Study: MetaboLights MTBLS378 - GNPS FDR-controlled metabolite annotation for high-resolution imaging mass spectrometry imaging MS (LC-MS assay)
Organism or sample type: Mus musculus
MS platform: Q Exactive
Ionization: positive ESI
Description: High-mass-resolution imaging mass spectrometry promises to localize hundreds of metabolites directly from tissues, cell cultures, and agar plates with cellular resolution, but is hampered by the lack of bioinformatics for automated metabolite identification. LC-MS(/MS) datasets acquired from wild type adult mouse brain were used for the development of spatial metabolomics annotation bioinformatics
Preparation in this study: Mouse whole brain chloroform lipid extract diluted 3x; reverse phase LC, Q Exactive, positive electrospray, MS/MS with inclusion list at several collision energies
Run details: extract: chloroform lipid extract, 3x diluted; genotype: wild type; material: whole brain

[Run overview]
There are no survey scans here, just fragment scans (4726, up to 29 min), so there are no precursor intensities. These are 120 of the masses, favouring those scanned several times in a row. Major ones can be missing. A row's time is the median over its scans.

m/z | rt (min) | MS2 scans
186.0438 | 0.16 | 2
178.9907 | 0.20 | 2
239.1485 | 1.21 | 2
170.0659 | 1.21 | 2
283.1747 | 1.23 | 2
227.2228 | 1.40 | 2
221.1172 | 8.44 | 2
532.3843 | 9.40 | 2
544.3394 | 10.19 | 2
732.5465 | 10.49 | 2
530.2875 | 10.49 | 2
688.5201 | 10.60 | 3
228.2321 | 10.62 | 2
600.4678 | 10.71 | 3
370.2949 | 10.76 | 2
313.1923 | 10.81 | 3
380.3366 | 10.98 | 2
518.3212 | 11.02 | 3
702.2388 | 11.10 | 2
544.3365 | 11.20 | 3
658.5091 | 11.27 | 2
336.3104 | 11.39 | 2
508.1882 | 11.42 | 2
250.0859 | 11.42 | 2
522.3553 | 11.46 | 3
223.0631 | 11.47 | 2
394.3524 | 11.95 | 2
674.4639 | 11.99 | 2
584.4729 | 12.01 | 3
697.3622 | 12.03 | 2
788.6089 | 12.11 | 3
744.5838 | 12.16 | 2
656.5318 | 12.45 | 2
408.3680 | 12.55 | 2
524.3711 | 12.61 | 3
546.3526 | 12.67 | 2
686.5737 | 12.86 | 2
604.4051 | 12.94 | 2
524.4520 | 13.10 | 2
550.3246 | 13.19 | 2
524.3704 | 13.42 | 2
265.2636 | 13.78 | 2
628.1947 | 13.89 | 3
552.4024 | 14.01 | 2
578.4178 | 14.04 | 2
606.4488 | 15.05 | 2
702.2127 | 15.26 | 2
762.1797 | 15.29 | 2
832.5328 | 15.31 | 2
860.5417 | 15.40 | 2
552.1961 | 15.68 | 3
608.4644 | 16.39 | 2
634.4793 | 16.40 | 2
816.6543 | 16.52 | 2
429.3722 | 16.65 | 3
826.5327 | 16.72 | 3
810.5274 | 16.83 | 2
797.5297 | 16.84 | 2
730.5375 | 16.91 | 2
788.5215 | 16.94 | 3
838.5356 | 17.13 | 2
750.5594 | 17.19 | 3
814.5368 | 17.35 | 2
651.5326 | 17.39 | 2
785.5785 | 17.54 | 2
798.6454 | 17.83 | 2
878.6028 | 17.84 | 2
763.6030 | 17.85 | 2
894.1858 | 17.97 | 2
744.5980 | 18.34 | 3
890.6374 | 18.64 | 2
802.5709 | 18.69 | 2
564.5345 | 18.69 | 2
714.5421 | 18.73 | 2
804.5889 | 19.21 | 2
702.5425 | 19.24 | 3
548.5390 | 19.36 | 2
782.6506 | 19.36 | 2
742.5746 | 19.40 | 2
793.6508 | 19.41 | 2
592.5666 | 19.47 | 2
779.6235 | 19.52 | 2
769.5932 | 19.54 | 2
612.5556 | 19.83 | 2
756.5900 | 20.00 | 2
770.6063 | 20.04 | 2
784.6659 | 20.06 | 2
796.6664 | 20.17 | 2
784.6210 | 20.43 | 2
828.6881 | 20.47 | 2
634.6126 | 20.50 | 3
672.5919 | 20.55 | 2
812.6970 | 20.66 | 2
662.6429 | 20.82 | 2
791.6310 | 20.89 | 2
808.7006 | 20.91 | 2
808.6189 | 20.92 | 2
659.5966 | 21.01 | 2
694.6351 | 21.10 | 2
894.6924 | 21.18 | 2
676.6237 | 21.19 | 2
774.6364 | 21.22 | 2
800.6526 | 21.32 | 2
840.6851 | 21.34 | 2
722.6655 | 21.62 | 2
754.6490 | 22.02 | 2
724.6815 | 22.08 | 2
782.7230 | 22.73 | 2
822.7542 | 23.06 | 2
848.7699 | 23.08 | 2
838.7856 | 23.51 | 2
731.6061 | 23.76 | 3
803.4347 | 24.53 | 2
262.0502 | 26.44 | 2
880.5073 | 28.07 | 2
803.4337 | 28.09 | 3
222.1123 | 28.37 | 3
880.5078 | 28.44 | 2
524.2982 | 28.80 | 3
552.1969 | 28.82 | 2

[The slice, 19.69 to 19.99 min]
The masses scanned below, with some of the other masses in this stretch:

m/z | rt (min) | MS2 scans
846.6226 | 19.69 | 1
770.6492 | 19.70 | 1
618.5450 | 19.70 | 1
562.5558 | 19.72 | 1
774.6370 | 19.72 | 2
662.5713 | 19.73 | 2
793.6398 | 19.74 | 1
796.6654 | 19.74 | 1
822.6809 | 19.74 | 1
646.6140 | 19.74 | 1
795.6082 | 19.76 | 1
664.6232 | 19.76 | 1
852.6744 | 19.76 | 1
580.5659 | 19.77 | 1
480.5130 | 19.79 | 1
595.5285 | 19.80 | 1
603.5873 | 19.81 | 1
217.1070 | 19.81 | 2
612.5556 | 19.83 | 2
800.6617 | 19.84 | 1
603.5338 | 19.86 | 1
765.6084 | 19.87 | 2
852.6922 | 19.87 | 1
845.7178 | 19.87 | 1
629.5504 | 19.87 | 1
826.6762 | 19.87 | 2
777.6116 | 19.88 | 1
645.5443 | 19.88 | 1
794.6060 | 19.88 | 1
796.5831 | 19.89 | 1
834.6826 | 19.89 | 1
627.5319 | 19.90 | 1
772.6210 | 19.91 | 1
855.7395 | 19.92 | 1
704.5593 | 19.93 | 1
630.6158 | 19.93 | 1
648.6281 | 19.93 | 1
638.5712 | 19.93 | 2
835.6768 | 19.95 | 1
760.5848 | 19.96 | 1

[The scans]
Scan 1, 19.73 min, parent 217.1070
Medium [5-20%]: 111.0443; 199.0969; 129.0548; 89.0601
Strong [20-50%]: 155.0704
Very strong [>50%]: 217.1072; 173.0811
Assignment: [M+H]+ of C10H16O5; best candidate, uncertain: Lactone G (AA-DEG), O=C1CCCCC(=O)OCCOCCO1. This scan alone may not settle the call. Estimated probability 0.58.
Peaks:
- 217.1072 = C10H17O5+ precursor
- 199.0969 = C10H15O4+ loss of H2O
- 173.0811 = C8H13O4+ loss of C2H4O
- 155.0704 = C8H11O3+ loss of C2H6O2
- 129.0548 = C6H9O3+ loss of C4H8O2
- 111.0443 = C6H7O2+
- 89.0601 = C4H9O2+
Possible structures for C10H16O5 [M+H]+ (probability):
- Lactone G (AA-DEG), O=C1CCCCC(=O)OCCOCCO1: 0.58
- none of these: 0.42

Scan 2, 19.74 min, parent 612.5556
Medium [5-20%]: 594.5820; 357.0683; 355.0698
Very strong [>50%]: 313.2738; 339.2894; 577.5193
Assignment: [M+NH4]+ of DG 16:0_18:1, C37H70O5 (rule-based lipid annotation).
Peaks:
- 577.5193 = C37H69O4+ loss of H2O + NH3
- 339.2894 = C21H39O3+
- 313.2738 = C19H37O3+

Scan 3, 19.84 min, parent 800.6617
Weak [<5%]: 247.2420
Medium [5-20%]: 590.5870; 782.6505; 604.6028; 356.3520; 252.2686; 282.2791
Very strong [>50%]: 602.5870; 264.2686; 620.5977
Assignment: Ion C46H90NO9+, likely [M+H]+ of C46H89NO9; structure open. Estimated probability 0.97. Likely class: Fatty Acyls.
Peaks:
- 782.6505 = C46H88NO8+ loss of H2O
- 620.5977 = C40H78NO3+
- 604.6028 = C40H78NO2+
- 602.5870 = C40H76NO2+
- 590.5870 = C39H76NO2+
- 356.3520 = C22H46NO2+
- 282.2791 = C18H36NO+
- 264.2686 = C18H34N+
- 252.2686 = C17H34N+
- 247.2420 = C18H31+

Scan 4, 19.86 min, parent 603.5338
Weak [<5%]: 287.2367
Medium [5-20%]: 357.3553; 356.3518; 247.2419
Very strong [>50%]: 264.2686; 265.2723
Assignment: Composition C39H71O4+; not identified further. Much of the strong signal is not assigned to this ion.

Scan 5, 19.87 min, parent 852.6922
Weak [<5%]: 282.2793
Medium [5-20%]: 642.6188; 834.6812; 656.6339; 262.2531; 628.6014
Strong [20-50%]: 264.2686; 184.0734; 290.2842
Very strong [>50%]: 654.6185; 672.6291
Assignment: Ion C50H94NO9+, likely [M+H]+ of C50H93NO9; structure open. Estimated probability 0.90.
Peaks:
- 834.6812 = C50H92NO8+ loss of H2O
- 672.6291 = C44H82NO3+
- 656.6339 = C44H82NO2+
- 654.6185 = C44H80NO2+
- 642.6188 = C43H80NO2+
- 628.6014 = C42H78NO2+
- 290.2842 = C20H36N+
- 282.2793 = C18H36NO+
- 264.2686 = C18H34N+
- 262.2531 = C18H32N+

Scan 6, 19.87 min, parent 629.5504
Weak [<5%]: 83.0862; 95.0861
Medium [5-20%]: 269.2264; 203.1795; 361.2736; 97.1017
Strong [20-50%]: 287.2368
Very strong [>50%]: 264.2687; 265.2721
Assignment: Ion formula probably C41H73O4+. Another ion of the same compound would help confirm this. Much of the strong signal is not assigned to this ion.

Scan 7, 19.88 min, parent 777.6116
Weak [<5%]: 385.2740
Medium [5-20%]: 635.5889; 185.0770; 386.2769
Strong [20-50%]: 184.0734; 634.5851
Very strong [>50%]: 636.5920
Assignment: Ion formula probably C42H86N2O8P+. Another ion of the same compound would help confirm this. Estimated probability 0.76.
Peaks:
- 636.5920 = C40H78NO4+
- 385.2740 = C25H37O3+

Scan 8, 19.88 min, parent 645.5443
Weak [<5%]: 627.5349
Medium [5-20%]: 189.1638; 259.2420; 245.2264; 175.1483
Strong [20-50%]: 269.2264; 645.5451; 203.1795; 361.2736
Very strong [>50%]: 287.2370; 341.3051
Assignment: Ion C41H73O5+, likely [M+H]+ of C41H72O5; structure open. Estimated probability 0.99. Likely class: Glycerolipids.
Peaks:
- 645.5451 = C41H73O5+ precursor
- 627.5349 = C41H71O4+ loss of H2O
- 361.2736 = C23H37O3+
- 341.3051 = C21H41O3+
- 287.2370 = C20H31O+
- 269.2264 = C20H29+
- 259.2420 = C19H31+
- 245.2264 = C18H29+
- 203.1795 = C15H23+
- 189.1638 = C14H21+
- 175.1483 = C13H19+

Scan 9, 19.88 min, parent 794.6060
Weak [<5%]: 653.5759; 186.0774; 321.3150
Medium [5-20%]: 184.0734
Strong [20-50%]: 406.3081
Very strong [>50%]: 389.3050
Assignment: Composition C46H85NO7P+; not identified further. Estimated probability 0.99.
Peaks:
- 406.3081 = C21H45NO4P+
- 389.3050 = C25H41O3+
- 321.3150 = C22H41O+

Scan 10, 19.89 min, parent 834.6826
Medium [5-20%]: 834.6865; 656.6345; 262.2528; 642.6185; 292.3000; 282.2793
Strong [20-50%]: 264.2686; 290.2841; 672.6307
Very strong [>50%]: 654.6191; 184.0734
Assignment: Comes out with scan 5, and together they fit one molecule, C50H93NO9, as [M+H]+ there and [M+H-H2O]+ here. Going by this scan only: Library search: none. No confident formula. Losses from the precursor: C6H10O5 to 672.6307, C6H12O6 to 654.6191.

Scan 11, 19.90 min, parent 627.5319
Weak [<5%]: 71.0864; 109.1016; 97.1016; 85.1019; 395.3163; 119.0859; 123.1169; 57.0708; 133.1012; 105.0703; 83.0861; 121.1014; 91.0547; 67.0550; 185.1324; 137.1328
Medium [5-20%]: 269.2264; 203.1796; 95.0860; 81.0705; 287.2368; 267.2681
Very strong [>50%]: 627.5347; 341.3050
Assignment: Comes out with scan 8, and the two masses fit one molecule, C41H72O5, as [M+H]+ there and [M+H-H2O]+ here. That would make the ion C41H71O4+.
Peaks:
- 627.5347 = C41H71O4+ precursor
- 395.3163 = C24H43O4+
- 341.3050 = C21H41O3+
- 287.2368 = C20H31O+
- 269.2264 = C20H29+
- 267.2681 = C18H35O+
- 203.1796 = C15H23+
- 185.1324 = C14H17+
- 137.1328 = C10H17+
- 133.1012 = C10H13+
- 123.1169 = C9H15+
- 121.1014 = C9H13+
- 119.0859 = C9H11+
- 109.1016 = C8H13+
- 105.0703 = C8H9+
- 97.1016 = C7H13+
- 95.0860 = C7H11+
- 91.0547 = C7H7+
- 85.1019 = C6H13+
- 83.0861 = C6H11+
- 81.0705 = C6H9+
- 71.0864 = C5H11+
- 67.0550 = C5H7+
- 57.0708 = C4H9+

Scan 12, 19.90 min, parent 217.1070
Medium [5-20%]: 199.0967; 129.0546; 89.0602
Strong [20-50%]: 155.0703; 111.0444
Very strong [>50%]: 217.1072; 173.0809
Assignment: [M+H]+ of C10H16O5; best candidate, uncertain: Lactone G (AA-DEG), O=C1CCCCC(=O)OCCOCCO1. This scan alone may not settle the call. Estimated probability 0.58.
Peaks:
- 217.1072 = C10H17O5+ precursor
- 199.0967 = C10H15O4+ loss of H2O
- 173.0809 = C8H13O4+ loss of C2H4O
- 155.0703 = C8H11O3+ loss of C2H6O2
- 129.0546 = C6H9O3+ loss of C4H8O2
- 111.0444 = C6H7O2+
- 89.0602 = C4H9O2+
Possible structures for C10H16O5 [M+H]+ (probability):
- Lactone G (AA-DEG), O=C1CCCCC(=O)OCCOCCO1: 0.58
- none of these: 0.42

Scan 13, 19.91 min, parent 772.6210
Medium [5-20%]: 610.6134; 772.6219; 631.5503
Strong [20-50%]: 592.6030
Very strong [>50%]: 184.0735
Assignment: [M+H]+ of PC O-36:2, C44H86NO7P (rule-based lipid annotation).
Peaks:
- 772.6219 = C44H87NO7P+ precursor
- 610.6134 = C39H80NO3+
- 592.6030 = C39H78NO2+

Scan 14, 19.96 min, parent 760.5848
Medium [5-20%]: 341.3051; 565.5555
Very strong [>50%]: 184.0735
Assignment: Level 3: PC 34:1 | C42H82NO8P | [M+H]+.
Peaks:
- 565.5555 = C37H73O3+
- 341.3051 = C21H41O3+

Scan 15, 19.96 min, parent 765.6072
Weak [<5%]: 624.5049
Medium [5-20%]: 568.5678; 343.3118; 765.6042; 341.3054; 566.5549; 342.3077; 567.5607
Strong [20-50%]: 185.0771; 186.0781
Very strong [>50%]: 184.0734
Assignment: Tentatively the lipid PC 33:0 (C41H82NO8P, [M+NH4]+). Estimated probability 0.51.
Peaks:
- 765.6042 = C41H86N2O8P+ precursor
- 568.5678 = C36H74NO3+
- 341.3054 = C21H41O3+

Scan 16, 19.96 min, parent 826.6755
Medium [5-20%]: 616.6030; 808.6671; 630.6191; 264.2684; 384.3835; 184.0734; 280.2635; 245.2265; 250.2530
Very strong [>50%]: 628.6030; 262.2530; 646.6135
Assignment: Tentatively the lipid HexCer 42:2;O3 (C48H91NO9, [M+H]+). Estimated probability 0.64.
Peaks:
- 808.6671 = C48H90NO8+ loss of H2O
- 646.6135 = C42H80NO3+
- 630.6191 = C42H80NO2+
- 628.6030 = C42H78NO2+
- 616.6030 = C41H78NO2+
- 384.3835 = C24H50NO2+
- 280.2635 = C18H34NO+
- 264.2684 = C18H34N+
- 262.2530 = C18H32N+
- 250.2530 = C17H32N+
- 245.2265 = C18H29+

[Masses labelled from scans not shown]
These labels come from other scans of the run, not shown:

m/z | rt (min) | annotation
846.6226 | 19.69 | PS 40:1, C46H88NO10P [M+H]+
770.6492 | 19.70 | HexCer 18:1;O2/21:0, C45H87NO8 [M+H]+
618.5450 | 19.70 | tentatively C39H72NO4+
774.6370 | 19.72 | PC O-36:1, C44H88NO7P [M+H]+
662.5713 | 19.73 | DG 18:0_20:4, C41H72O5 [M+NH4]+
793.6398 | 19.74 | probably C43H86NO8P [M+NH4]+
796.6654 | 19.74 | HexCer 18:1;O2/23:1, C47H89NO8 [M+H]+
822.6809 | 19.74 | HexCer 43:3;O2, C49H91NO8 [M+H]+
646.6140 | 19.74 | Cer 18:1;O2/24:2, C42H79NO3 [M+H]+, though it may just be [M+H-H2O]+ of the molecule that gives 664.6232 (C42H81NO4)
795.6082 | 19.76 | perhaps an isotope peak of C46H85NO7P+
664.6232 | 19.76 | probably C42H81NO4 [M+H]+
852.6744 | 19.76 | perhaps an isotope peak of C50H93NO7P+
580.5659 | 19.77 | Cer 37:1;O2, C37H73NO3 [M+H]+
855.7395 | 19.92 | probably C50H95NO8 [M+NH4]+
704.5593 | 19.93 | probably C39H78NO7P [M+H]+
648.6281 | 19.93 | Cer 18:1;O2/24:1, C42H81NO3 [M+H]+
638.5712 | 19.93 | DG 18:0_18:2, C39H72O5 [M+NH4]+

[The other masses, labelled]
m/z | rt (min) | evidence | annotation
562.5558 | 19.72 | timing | probably [M+H-H2O]+ of the molecule that gives 580.5659 (Cer 37:1;O2)
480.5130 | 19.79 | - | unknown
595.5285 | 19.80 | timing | probably [M+H]+ of the molecule that gives 612.5556 (DG 16:0_18:1)
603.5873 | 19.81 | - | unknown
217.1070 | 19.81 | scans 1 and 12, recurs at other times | tentatively Lactone G (AA-DEG), C10H16O5 [M+H]+, usually a lab contaminant (perhaps background, or a peak's tail)
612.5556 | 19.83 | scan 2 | DG 16:0_18:1, C37H70O5 [M+NH4]+
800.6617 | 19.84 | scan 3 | probably C46H89NO9 [M+H]+
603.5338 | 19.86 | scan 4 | probably C39H71O4+ (the spectrum may be mixed)
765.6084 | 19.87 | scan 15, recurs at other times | tentatively PC 33:0, C41H82NO8P [M+NH4]+ (perhaps background, or a peak's tail)
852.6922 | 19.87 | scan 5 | probably C50H93NO9 [M+H]+
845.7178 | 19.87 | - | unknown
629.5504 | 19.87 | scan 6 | tentatively C41H73O4+ (the spectrum may be mixed)
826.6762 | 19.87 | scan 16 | tentatively HexCer 42:2;O3, C48H91NO9 [M+H]+
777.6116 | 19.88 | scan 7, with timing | probably [M+NH4]+ of the molecule that gives 760.5848 (PC 34:1)
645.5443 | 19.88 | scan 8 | probably C41H72O5 [M+H]+
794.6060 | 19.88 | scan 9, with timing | C46H85NO7P+, though it may just be [M+Na]+ of the molecule that gives 772.6210 (PC O-36:2)
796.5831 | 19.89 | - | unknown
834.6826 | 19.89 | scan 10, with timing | probably [M+H-H2O]+ of the molecule that gives 852.6922 (C50H93NO9)
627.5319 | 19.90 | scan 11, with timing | probably [M+H-H2O]+ of the molecule that gives 645.5443 (C41H72O5)
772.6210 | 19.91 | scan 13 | PC O-36:2, C44H86NO7P [M+H]+
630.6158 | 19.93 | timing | probably [M+H-H2O]+ of the molecule that gives 648.6281 (Cer 18:1;O2/24:1)
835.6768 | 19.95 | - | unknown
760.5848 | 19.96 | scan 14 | PC 34:1, C42H82NO8P [M+H]+

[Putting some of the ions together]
- At 19.77 min, 2 masses probably come from one molecule, Cer 37:1;O2 (C37H73NO3): 580.5659 [M+H]+ and 562.5558 [M+H-H2O]+.
- At 19.83 min, 2 masses probably come from one molecule, DG 16:0_18:1 (C37H70O5): 612.5556 [M+NH4]+ and 595.5285 [M+H]+.
- At 19.87 min, 2 masses probably come from one molecule, C50H93NO9: 852.6922 [M+H]+ and 834.6826 [M+H-H2O]+.
- At 19.88 min, 2 masses probably come from one molecule, C41H72O5: 645.5443 [M+H]+ and 627.5319 [M+H-H2O]+.
- At 19.93 min, 2 masses probably come from one molecule, Cer 18:1;O2/24:1 (C42H81NO3): 648.6281 [M+H]+ and 630.6158 [M+H-H2O]+.
- At 19.96 min, 2 masses probably come from one molecule, PC 34:1 (C42H82NO8P): 760.5848 [M+H]+ and 777.6116 [M+NH4]+.